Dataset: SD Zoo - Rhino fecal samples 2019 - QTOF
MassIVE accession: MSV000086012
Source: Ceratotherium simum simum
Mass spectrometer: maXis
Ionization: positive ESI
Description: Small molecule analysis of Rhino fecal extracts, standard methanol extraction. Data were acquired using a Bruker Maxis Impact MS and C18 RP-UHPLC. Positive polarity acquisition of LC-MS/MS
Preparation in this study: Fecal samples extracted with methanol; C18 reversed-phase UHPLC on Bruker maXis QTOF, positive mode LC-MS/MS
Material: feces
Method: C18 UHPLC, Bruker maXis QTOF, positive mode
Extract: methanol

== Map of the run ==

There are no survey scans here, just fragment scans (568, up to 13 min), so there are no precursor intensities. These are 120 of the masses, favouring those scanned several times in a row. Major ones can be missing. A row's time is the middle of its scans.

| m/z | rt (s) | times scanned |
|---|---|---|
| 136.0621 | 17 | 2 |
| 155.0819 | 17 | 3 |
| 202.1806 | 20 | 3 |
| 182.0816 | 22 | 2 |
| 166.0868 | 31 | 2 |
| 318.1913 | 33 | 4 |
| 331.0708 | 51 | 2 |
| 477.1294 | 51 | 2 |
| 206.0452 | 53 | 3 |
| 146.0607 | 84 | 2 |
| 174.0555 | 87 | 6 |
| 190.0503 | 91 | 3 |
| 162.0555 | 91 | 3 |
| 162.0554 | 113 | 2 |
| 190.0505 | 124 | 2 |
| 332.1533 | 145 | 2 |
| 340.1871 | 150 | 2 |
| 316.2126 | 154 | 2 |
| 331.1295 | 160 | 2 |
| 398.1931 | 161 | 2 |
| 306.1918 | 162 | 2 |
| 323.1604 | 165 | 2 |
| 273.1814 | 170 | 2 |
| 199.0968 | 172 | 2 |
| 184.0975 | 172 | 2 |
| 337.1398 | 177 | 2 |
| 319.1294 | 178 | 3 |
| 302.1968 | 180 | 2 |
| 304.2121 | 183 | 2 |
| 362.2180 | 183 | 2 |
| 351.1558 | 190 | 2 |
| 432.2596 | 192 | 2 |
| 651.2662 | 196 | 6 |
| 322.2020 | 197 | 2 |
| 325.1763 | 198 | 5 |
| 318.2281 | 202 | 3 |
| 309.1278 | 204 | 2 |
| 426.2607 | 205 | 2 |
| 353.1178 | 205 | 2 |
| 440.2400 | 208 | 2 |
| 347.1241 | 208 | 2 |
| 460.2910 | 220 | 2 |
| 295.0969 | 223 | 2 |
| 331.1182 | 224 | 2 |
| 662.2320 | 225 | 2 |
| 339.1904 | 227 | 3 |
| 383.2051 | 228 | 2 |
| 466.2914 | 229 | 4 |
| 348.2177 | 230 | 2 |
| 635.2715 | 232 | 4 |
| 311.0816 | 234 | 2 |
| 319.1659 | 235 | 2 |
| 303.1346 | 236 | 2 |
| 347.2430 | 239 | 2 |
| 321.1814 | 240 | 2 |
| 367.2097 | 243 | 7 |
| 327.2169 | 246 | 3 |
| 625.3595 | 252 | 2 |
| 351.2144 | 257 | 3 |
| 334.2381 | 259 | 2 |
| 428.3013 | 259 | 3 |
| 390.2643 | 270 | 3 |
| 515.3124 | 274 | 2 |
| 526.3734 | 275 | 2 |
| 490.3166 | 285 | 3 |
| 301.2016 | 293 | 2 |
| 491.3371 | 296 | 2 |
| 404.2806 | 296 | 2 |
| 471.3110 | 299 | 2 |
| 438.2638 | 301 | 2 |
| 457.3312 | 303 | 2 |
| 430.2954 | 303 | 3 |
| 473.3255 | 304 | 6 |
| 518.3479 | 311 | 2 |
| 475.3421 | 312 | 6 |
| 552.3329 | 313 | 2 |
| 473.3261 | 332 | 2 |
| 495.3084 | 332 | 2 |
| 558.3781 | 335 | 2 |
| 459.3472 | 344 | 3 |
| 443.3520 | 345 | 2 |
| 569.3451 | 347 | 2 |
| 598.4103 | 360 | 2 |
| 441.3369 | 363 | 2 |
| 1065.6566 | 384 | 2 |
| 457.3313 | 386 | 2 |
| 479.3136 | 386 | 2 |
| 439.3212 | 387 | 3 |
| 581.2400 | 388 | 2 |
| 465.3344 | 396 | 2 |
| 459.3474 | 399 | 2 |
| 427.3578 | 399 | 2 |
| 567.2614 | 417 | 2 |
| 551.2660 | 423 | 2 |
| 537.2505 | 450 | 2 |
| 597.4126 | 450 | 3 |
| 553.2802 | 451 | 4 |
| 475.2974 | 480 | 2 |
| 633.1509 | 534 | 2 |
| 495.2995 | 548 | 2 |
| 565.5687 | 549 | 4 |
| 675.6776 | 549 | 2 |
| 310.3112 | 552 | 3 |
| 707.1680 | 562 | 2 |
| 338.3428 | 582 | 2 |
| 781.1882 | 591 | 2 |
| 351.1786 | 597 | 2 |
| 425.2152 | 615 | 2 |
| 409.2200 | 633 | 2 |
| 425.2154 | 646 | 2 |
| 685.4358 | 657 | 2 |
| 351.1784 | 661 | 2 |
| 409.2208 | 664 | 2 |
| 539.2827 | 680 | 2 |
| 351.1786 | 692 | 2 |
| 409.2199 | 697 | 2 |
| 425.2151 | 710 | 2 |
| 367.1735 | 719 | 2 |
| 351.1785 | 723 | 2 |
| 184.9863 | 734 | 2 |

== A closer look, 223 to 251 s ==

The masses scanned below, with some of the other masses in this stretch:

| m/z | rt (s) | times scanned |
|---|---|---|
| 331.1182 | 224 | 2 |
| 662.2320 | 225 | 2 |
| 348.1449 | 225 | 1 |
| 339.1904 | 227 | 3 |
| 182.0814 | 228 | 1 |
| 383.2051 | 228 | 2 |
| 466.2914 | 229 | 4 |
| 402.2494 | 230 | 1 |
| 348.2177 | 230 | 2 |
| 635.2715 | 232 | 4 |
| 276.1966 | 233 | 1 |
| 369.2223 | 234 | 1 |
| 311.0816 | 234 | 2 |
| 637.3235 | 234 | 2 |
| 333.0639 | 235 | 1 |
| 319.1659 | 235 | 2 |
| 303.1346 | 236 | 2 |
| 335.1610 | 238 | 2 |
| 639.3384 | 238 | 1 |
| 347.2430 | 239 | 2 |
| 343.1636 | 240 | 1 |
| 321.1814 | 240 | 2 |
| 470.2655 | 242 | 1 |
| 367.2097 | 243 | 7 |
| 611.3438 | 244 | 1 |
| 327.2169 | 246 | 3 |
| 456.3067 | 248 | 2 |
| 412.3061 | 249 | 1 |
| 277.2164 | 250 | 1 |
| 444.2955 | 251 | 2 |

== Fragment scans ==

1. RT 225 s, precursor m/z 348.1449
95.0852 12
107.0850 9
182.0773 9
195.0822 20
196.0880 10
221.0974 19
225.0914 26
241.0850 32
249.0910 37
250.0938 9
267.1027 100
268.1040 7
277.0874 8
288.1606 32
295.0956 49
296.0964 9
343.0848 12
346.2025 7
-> The ion is C18H22NO6+.
Peak formulas, by exact mass:
- m/z 277.0874 C18H13O3+
- m/z 267.1027 C17H15O3+
- m/z 249.0910 C17H13O2+
- m/z 225.0914 C15H13O2+
- m/z 221.0974 C16H13O+
- m/z 195.0822 C14H11O+
- m/z 107.0850 C8H11+
- m/z 95.0852 C7H11+

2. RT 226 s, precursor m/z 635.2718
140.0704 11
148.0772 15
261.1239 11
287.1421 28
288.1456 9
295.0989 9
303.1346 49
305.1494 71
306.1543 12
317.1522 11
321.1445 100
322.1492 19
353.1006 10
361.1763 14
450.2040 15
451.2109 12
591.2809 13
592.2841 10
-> Ion formula probably C33H39N4O9+. A better scan would help confirm this.
Peak formulas, by exact mass:
- m/z 591.2809 C32H39N4O7+ (loss of CO2)
- m/z 451.2109 C22H31N2O8+
- m/z 450.2040 C25H28N3O5+
- m/z 361.1763 C19H25N2O5+
- m/z 353.1006 C15H17N2O8+
- m/z 321.1445 C16H21N2O5+
- m/z 317.1522 C17H21N2O4+
- m/z 305.1494 C16H21N2O4+
- m/z 303.1346 C16H19N2O4+
- m/z 287.1421 C19H17N3+•
- m/z 261.1239 C14H17N2O3+
- m/z 148.0772 C9H10NO+
- m/z 140.0704 C7H10NO2+

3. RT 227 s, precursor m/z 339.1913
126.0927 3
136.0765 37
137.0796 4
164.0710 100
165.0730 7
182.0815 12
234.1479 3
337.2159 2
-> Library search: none. Candidate ion formulas, none certain: C17H27N2O5+, score 0.15. By mass alone: 136.0765 C8H10NO+. Possible markers: 136.0765 (tyrosine immonium).

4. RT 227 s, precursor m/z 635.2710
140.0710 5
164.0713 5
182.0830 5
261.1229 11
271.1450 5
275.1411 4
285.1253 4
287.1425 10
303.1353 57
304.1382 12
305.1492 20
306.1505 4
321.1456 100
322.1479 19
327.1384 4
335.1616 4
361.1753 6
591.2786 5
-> Ion formula probably C33H39N4O9+.
Peak formulas, by exact mass:
- m/z 327.1384 C23H19O2+
- m/z 321.1456 C16H21N2O5+
- m/z 303.1353 C16H19N2O4+
- m/z 287.1425 C19H17N3+•
- m/z 271.1450 C16H19N2O2+
- m/z 164.0713 C9H10NO2+
- m/z 140.0710 C7H10NO2+

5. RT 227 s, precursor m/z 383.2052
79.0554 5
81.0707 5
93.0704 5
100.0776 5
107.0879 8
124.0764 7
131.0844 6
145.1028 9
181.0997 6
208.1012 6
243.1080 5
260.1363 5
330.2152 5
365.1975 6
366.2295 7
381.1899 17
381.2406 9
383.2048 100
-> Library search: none. No confident formula. By mass alone: 124.0764 C7H10NO+, 93.0704 C7H9+, 81.0707 C6H9+.

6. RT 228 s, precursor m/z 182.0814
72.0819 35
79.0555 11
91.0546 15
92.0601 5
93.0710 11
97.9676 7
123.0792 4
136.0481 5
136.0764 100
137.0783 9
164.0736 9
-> C9H12NO3+; most likely C9H11NO3 as [M+H]+. No structure assigned.
Possible structures for C9H11NO3 [M+H]+ (probability):
- 3-Hydroxyphenylalanine, NC(Cc1cccc(O)c1)C(=O)O: 0.35
- other: 0.65
Peak formulas, by exact mass:
- m/z 136.0764 C8H10NO+ (loss of CH2O2)
- m/z 93.0710 C7H9+ (loss of C2H3NO3)
- m/z 91.0546 C7H7+ (loss of C2H5NO3)
- m/z 79.0555 C6H7+

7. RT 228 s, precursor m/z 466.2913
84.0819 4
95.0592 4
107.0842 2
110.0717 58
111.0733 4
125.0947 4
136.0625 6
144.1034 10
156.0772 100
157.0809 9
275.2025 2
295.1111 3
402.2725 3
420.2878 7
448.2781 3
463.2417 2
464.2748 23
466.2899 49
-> C24H40N3O6+; most likely C24H39N3O6 as [M+H]+. No structure assigned. Likely class: Carboxylic acids and derivatives.
Peak formulas, by exact mass:
- m/z 466.2899 C24H40N3O6+ precursor
- m/z 420.2878 C23H38N3O4+ (loss of CH2O2)
- m/z 156.0772 C6H10N3O2+
- m/z 144.1034 C7H14NO2+
- m/z 110.0717 C5H8N3+

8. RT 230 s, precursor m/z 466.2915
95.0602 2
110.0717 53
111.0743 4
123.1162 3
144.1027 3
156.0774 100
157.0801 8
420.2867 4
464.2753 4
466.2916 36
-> C24H40N3O6+; most likely C24H39N3O6 as [M+H]+. No structure assigned. Likely class: Carboxylic acids and derivatives.
Peak formulas, by exact mass:
- m/z 466.2916 C24H40N3O6+ precursor
- m/z 420.2867 C23H38N3O4+ (loss of CH2O2)
- m/z 156.0774 C6H10N3O2+
- m/z 110.0717 C5H8N3+

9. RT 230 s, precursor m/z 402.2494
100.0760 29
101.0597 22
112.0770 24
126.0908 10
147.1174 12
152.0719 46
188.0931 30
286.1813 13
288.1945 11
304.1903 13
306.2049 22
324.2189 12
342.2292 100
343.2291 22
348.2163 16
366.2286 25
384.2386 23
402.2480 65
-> C20H36NO7+; most likely C20H35NO7 as [M+H]+. No structure assigned.
Peak formulas, by exact mass:
- m/z 402.2480 C20H36NO7+ precursor
- m/z 384.2386 C20H34NO6+ (loss of H2O)
- m/z 366.2286 C20H32NO5+ (loss of 2 H2O)
- m/z 342.2292 C18H32NO5+ (loss of C2H4O2)
- m/z 324.2189 C18H30NO4+ (loss of C2H6O3)
- m/z 286.1813 C18H24NO2+
- m/z 188.0931 C8H14NO4+
- m/z 152.0719 C8H10NO2+
- m/z 147.1174 C11H15+
- m/z 112.0770 C6H10NO+
- m/z 101.0597 C5H9O2+
- m/z 100.0760 C5H10NO+

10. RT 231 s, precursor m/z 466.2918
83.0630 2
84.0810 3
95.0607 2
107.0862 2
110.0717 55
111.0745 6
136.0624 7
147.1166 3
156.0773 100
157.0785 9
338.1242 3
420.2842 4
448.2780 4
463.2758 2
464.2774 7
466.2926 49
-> C24H40N3O6+; most likely C24H39N3O6 as [M+H]+. No structure assigned. Likely class: Carboxylic acids and derivatives.
Peak formulas, by exact mass:
- m/z 466.2926 C24H40N3O6+ precursor
- m/z 156.0773 C6H10N3O2+
- m/z 110.0717 C5H8N3+

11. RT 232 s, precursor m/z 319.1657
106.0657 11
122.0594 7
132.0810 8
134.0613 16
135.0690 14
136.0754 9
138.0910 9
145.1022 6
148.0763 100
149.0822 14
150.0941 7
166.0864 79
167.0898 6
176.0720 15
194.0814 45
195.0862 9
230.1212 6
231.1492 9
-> The ion is C17H23N2O4+.
Peak formulas, by exact mass:
- m/z 231.1492 C14H19N2O+ (loss of C3H4O3)
- m/z 194.0814 C10H12NO3+
- m/z 176.0720 C10H10NO2+
- m/z 166.0864 C9H12NO2+
- m/z 148.0763 C9H10NO+
- m/z 145.1022 C11H13+
- m/z 138.0910 C8H12NO+
- m/z 136.0754 C8H10NO+
- m/z 135.0690 C8H9NO+•
- m/z 134.0613 C8H8NO+
- m/z 132.0810 C9H10N+
- m/z 106.0657 C7H8N+

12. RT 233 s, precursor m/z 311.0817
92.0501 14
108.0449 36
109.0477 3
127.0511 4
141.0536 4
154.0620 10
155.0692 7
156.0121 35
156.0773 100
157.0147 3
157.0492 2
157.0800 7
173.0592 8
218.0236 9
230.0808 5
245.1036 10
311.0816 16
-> [M+H]+ of C12H14N4O4S, probably Sulfadimethoxine, COc1cc(NS(=O)(=O)c2ccc(N)cc2)nc(OC)n1. Likely class: Benzene and substituted derivatives.
Possible structures for C12H14N4O4S [M+H]+ (probability):
- Sulfadimethoxine, COc1cc(NS(=O)(=O)c2ccc(N)cc2)nc(OC)n1: 0.79
- sulphamoprine, COc1cc(OC)nc(NS(=O)(=O)c2ccc(N)cc2)n1: 0.09
- Sulfadoxine, COc1ncnc(NS(=O)(=O)c2ccc(N)cc2)c1OC: 0.05
- other: 0.07
Peak formulas, by exact mass:
- m/z 311.0816 C12H15N4O4S+ precursor
- m/z 245.1036 C12H13N4O2+ (loss of H2O2S)
- m/z 218.0236 C6H8N3O4S+ (loss of C6H7N)
- m/z 156.0773 C6H10N3O2+
- m/z 156.0121 C6H6NO2S+
- m/z 154.0620 C6H8N3O2+
- m/z 127.0511 C5H7N2O2+
- m/z 108.0449 C6H6NO+
- m/z 92.0501 C6H6N+

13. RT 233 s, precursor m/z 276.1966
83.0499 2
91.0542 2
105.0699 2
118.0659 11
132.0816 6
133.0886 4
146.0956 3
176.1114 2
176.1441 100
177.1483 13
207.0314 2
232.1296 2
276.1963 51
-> The ion is C17H26NO2+.
Peak formulas, by exact mass:
- m/z 276.1963 C17H26NO2+ precursor
- m/z 176.1441 C12H18N+
- m/z 132.0816 C9H10N+
- m/z 118.0659 C8H8N+

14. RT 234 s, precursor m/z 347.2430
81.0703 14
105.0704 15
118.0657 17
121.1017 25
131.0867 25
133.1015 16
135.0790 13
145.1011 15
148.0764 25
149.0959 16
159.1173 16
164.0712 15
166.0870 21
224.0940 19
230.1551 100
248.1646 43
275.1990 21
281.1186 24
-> Ion formula probably C18H35O6+. A better scan would help confirm this.

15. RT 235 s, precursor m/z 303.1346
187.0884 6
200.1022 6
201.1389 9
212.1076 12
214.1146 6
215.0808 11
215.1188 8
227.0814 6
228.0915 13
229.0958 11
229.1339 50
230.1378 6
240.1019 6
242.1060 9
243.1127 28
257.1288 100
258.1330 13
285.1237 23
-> The ion is C16H19N2O4+.
Peak formulas, by exact mass:
- m/z 285.1237 C16H17N2O3+ (loss of H2O)
- m/z 257.1288 C15H17N2O2+ (loss of CH2O2)
- m/z 243.1127 C14H15N2O2+ (loss of C2H4O2)
- m/z 240.1019 C15H14NO2+ (loss of CH5NO2)
- m/z 229.1339 C14H17N2O+ (loss of C2H2O3)
- m/z 227.0814 C13H11N2O2+ (loss of C3H8O2)
- m/z 215.1188 C13H15N2O+ (loss of C3H4O3)
- m/z 212.1076 C14H14NO+ (loss of C2H5NO3)
- m/z 201.1389 C13H17N2+

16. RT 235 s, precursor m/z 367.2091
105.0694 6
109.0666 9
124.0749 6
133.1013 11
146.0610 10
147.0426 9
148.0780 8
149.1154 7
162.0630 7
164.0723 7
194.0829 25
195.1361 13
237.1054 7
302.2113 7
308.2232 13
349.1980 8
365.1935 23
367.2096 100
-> Ion formula probably C18H32NaO6+. A better scan would help confirm this.

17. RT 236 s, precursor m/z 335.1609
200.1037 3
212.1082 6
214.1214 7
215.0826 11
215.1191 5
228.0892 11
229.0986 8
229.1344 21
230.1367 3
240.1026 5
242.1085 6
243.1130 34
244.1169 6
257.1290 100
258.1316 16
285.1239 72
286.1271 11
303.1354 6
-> C17H23N2O5+; most likely C17H22N2O5 as [M+H]+. No structure assigned.
Peak formulas, by exact mass:
- m/z 303.1354 C16H19N2O4+ (loss of CH4O)
- m/z 285.1239 C16H17N2O3+
- m/z 257.1290 C15H17N2O2+ (loss of C2H6O3)
- m/z 243.1130 C14H15N2O2+ (loss of C3H8O3)
- m/z 240.1026 C15H14NO2+
- m/z 229.1344 C14H17N2O+
- m/z 229.0986 C13H13N2O2+
- m/z 228.0892 C13H12N2O2+•
- m/z 215.1191 C13H15N2O+
- m/z 215.0826 C12H11N2O2+
- m/z 212.1082 C14H14NO+

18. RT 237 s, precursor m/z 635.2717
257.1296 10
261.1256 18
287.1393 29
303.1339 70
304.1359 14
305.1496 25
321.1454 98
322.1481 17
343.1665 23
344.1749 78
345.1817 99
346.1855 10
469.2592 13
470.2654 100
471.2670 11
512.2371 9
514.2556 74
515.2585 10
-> C33H39N4O9+; most likely C33H38N4O9 as [M+H]+. No structure assigned. A better scan would help confirm this.
Peak formulas, by exact mass:
- m/z 514.2556 C27H36N3O7+
- m/z 345.1817 C19H25N2O4+
- m/z 344.1749 C19H24N2O4+•
- m/z 343.1665 C19H23N2O4+
- m/z 321.1454 C16H21N2O5+
- m/z 305.1496 C16H21N2O4+
- m/z 303.1339 C16H19N2O4+
- m/z 287.1393 C16H19N2O3+
- m/z 257.1296 C15H17N2O2+

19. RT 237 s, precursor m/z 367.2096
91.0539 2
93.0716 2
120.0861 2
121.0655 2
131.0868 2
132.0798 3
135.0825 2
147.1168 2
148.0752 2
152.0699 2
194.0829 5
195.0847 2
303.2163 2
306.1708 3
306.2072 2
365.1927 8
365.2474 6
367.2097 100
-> Ion formula probably C18H32NaO6+. A better scan would help confirm this.

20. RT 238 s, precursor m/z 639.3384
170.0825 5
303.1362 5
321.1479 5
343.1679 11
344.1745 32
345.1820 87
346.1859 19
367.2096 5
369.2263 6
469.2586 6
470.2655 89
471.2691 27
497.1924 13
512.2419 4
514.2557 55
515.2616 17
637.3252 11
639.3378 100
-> Ion formula probably C34H47N4O8+.
Peak formulas, by exact mass:
- m/z 639.3378 C34H47N4O8+ precursor
- m/z 514.2557 C27H36N3O7+
- m/z 512.2419 C27H34N3O7+
- m/z 497.1924 C26H29N2O8+
- m/z 470.2655 C26H36N3O5+
- m/z 369.2263 C15H33N2O8+
- m/z 367.2096 C15H31N2O8+
- m/z 345.1820 C19H25N2O4+
- m/z 344.1745 C19H24N2O4+•
- m/z 343.1679 C19H23N2O4+
- m/z 303.1362 C16H19N2O4+
- m/z 170.0825 C8H12NO3+

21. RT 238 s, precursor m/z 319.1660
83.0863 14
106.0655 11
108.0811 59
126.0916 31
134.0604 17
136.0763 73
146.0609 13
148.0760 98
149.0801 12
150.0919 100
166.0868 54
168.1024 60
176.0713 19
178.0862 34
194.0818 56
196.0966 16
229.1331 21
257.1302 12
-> Ion formula probably C17H23N2O4+.
Peak formulas, by exact mass:
- m/z 257.1302 C15H17N2O2+ (loss of C2H6O2)
- m/z 196.0966 C10H14NO3+
- m/z 194.0818 C10H12NO3+
- m/z 178.0862 C10H12NO2+
- m/z 176.0713 C10H10NO2+
- m/z 168.1024 C9H14NO2+
- m/z 166.0868 C9H12NO2+
- m/z 150.0919 C9H12NO+
- m/z 148.0760 C9H10NO+
- m/z 146.0609 C9H8NO+
- m/z 136.0763 C8H10NO+
- m/z 134.0604 C8H8NO+
- m/z 126.0916 C7H12NO+
- m/z 108.0811 C7H10N+
- m/z 106.0655 C7H8N+
- m/z 83.0863 C6H11+

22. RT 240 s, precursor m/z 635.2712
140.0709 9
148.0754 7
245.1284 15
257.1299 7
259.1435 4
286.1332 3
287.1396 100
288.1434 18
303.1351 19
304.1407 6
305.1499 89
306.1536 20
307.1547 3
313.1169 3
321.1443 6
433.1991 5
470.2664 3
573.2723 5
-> C33H39N4O9+; most likely C33H38N4O9 as [M+H]+. No structure assigned. Likely class: Tetrapyrroles and derivatives.
Peak formulas, by exact mass:
- m/z 573.2723 C32H37N4O6+ (loss of CH2O3)
- m/z 433.1991 C22H29N2O7+
- m/z 321.1443 C16H21N2O5+
- m/z 305.1499 C16H21N2O4+
- m/z 303.1351 C16H19N2O4+
- m/z 287.1396 C16H19N2O3+
- m/z 257.1299 C15H17N2O2+
- m/z 245.1284 C14H17N2O2+
- m/z 148.0754 C9H10NO+
- m/z 140.0709 C7H10NO2+

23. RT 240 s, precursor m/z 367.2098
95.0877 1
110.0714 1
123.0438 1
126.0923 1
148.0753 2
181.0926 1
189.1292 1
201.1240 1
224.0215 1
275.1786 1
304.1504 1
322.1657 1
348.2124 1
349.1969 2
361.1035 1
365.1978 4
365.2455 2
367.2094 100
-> Ion formula probably C18H32NaO6+. A better scan would help confirm this.

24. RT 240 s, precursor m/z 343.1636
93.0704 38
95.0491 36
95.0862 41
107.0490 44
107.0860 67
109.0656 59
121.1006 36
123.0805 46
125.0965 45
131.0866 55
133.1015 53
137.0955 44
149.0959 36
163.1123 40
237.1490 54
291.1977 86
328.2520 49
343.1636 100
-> C17H24N2NaO4+; most likely C17H24N2O4 as [M+Na]+. No structure assigned. Another ion of the same compound would help confirm this.
Peak formulas, by exact mass:
- m/z 343.1636 C17H24N2NaO4+ precursor
- m/z 237.1490 C14H21O3+
- m/z 163.1123 C11H15O+
- m/z 149.0959 C10H13O+
- m/z 133.1015 C10H13+
- m/z 131.0866 C10H11+
- m/z 125.0965 C8H13O+
- m/z 123.0805 C8H11O+
- m/z 109.0656 C7H9O+
- m/z 107.0860 C8H11+
- m/z 107.0490 C7H7O+
- m/z 95.0862 C7H11+
- m/z 95.0491 C6H7O+
- m/z 93.0704 C7H9+

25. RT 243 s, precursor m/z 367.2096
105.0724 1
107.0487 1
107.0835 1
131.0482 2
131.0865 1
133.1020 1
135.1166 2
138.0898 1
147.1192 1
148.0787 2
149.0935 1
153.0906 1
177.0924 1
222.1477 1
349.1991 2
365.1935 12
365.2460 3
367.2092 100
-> Ion formula probably C18H32NaO6+.

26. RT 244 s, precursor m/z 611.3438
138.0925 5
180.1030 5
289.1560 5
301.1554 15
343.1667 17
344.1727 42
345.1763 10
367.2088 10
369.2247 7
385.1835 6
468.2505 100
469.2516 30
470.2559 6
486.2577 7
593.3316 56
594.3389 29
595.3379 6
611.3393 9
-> C33H47N4O7+; most likely C33H46N4O7 as [M+H]+. No structure assigned. Likely class: Tetrapyrroles and derivatives.
Possible structures for C33H46N4O7 [M+H]+ (probability):
- CCC1C(C=C2NC(Cc3[nH]c(CC4NC(=O)C(C(C)O)=C4C)c(C)c3CCC(=O)O)=C(CCC(=O)O)C2C)NC(=O)C1C: 0.06
- CC=C1C(O)NC(Cc2[nH]c(C=c3[nH]c(=C(O)C4NC(=O)C(C)C4CC)c(C)c3CCC(=O)O)c(CCC(=O)O)c2C)C1C: 0.06
- other: 0.88
Peak formulas, by exact mass:
- m/z 611.3393 C33H47N4O7+ precursor
- m/z 468.2505 C26H34N3O5+
- m/z 344.1727 C16H26NO7+
- m/z 343.1667 C19H23N2O4+
- m/z 301.1554 C17H21N2O3+
- m/z 289.1560 C16H21N2O3+
- m/z 180.1030 C10H14NO2+
- m/z 138.0925 C8H12NO+

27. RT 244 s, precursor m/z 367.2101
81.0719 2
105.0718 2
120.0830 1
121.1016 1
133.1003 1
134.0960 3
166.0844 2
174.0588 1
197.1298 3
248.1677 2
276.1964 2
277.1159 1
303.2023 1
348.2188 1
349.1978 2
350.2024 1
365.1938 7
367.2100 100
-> Ion formula probably C18H32NaO6+.

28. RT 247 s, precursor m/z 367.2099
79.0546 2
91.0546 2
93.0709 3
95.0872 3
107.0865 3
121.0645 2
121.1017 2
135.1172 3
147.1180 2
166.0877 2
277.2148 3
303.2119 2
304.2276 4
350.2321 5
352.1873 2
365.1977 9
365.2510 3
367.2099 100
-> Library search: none. No confident formula. By mass alone: 147.1180 C11H15+, 135.1172 C10H15+, 121.1017 C9H13+, 107.0865 C8H11+, 93.0709 C7H9+, 91.0546 C7H7+, 79.0546 C6H7+. Possible markers: 91.0546 (benzyl or tropylium).

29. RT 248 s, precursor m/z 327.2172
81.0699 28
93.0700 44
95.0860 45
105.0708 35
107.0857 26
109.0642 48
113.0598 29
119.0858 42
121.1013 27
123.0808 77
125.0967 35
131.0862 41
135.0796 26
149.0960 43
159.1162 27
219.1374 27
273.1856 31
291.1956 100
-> C18H31O5+; most likely C18H30O5 as [M+H]+. No structure assigned.
Peak formulas, by exact mass:
- m/z 291.1956 C18H27O3+ (loss of 2 H2O)
- m/z 273.1856 C18H25O2+ (loss of 3 H2O)
- m/z 149.0960 C10H13O+
- m/z 131.0862 C10H11+
- m/z 125.0967 C8H13O+
- m/z 123.0808 C8H11O+
- m/z 121.1013 C9H13+
- m/z 119.0858 C9H11+
- m/z 113.0598 C6H9O2+
- m/z 107.0857 C8H11+
- m/z 105.0708 C8H9+
- m/z 95.0860 C7H11+
- m/z 93.0700 C7H9+
- m/z 81.0699 C6H9+

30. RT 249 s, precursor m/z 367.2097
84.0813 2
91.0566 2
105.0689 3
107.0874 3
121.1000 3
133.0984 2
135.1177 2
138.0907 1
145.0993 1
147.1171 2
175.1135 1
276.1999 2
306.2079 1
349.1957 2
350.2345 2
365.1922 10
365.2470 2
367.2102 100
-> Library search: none. No confident formula. By mass alone: 147.1171 C11H15+, 135.1177 C10H15+, 84.0813 C5H10N+. Possible markers: 84.0813 (lysine or pipecolate immonium).

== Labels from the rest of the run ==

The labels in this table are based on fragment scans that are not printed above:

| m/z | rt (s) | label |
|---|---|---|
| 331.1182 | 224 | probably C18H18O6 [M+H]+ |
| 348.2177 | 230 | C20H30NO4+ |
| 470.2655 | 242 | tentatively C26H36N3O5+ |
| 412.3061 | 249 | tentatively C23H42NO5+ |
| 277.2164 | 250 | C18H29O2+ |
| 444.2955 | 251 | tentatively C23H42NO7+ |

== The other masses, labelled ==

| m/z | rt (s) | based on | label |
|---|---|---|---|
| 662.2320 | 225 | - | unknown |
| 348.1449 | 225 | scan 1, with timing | probably [M+NH4]+ of the molecule that gives 331.1182 (C18H18O6) |
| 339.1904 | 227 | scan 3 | unknown |
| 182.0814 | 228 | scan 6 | probably C9H11NO3 [M+H]+ |
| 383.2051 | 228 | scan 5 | unknown |
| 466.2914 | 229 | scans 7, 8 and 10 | probably C24H39N3O6 [M+H]+ |
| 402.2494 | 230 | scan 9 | probably C20H35NO7 [M+H]+ |
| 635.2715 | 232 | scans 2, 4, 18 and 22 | probably C33H38N4O9 [M+H]+ |
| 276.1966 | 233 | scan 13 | C17H26NO2+ |
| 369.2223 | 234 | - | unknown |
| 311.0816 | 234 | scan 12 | likely Sulfadimethoxine, C12H14N4O4S [M+H]+, often an added standard |
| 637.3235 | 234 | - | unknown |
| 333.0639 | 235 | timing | probably [M+Na]+ of the molecule that gives 311.0816 (likely Sulfadimethoxine), often an added standard |
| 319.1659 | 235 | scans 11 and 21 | C17H23N2O4+ |
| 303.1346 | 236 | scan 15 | C16H19N2O4+ |
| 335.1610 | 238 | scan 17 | probably C17H22N2O5 [M+H]+ |
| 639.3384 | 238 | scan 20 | tentatively C34H47N4O8+ |
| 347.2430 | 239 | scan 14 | tentatively C18H35O6+ |
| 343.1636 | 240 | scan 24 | probably C17H24N2O4 [M+Na]+ |
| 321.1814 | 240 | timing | probably [M+H]+ of the molecule that gives 343.1636 (C17H24N2O4) |
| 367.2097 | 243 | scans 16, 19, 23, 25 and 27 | tentatively C18H32NaO6+ |
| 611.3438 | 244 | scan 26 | probably C33H46N4O7 [M+H]+ |
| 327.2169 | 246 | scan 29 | probably C18H30O5 [M+H]+ |
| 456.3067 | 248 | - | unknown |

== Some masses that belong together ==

- At 224 s, 2 masses probably come from one molecule, C18H18O6: 331.1182 [M+H]+ and 348.1449 [M+NH4]+.
- At 234 s, 2 masses probably come from one molecule, likely Sulfadimethoxine (C12H14N4O4S), often an added standard: 311.0816 [M+H]+ and 333.0639 [M+Na]+.
- At 240 s, 2 masses probably come from one molecule, C17H24N2O4: 343.1636 [M+Na]+ and 321.1814 [M+H]+.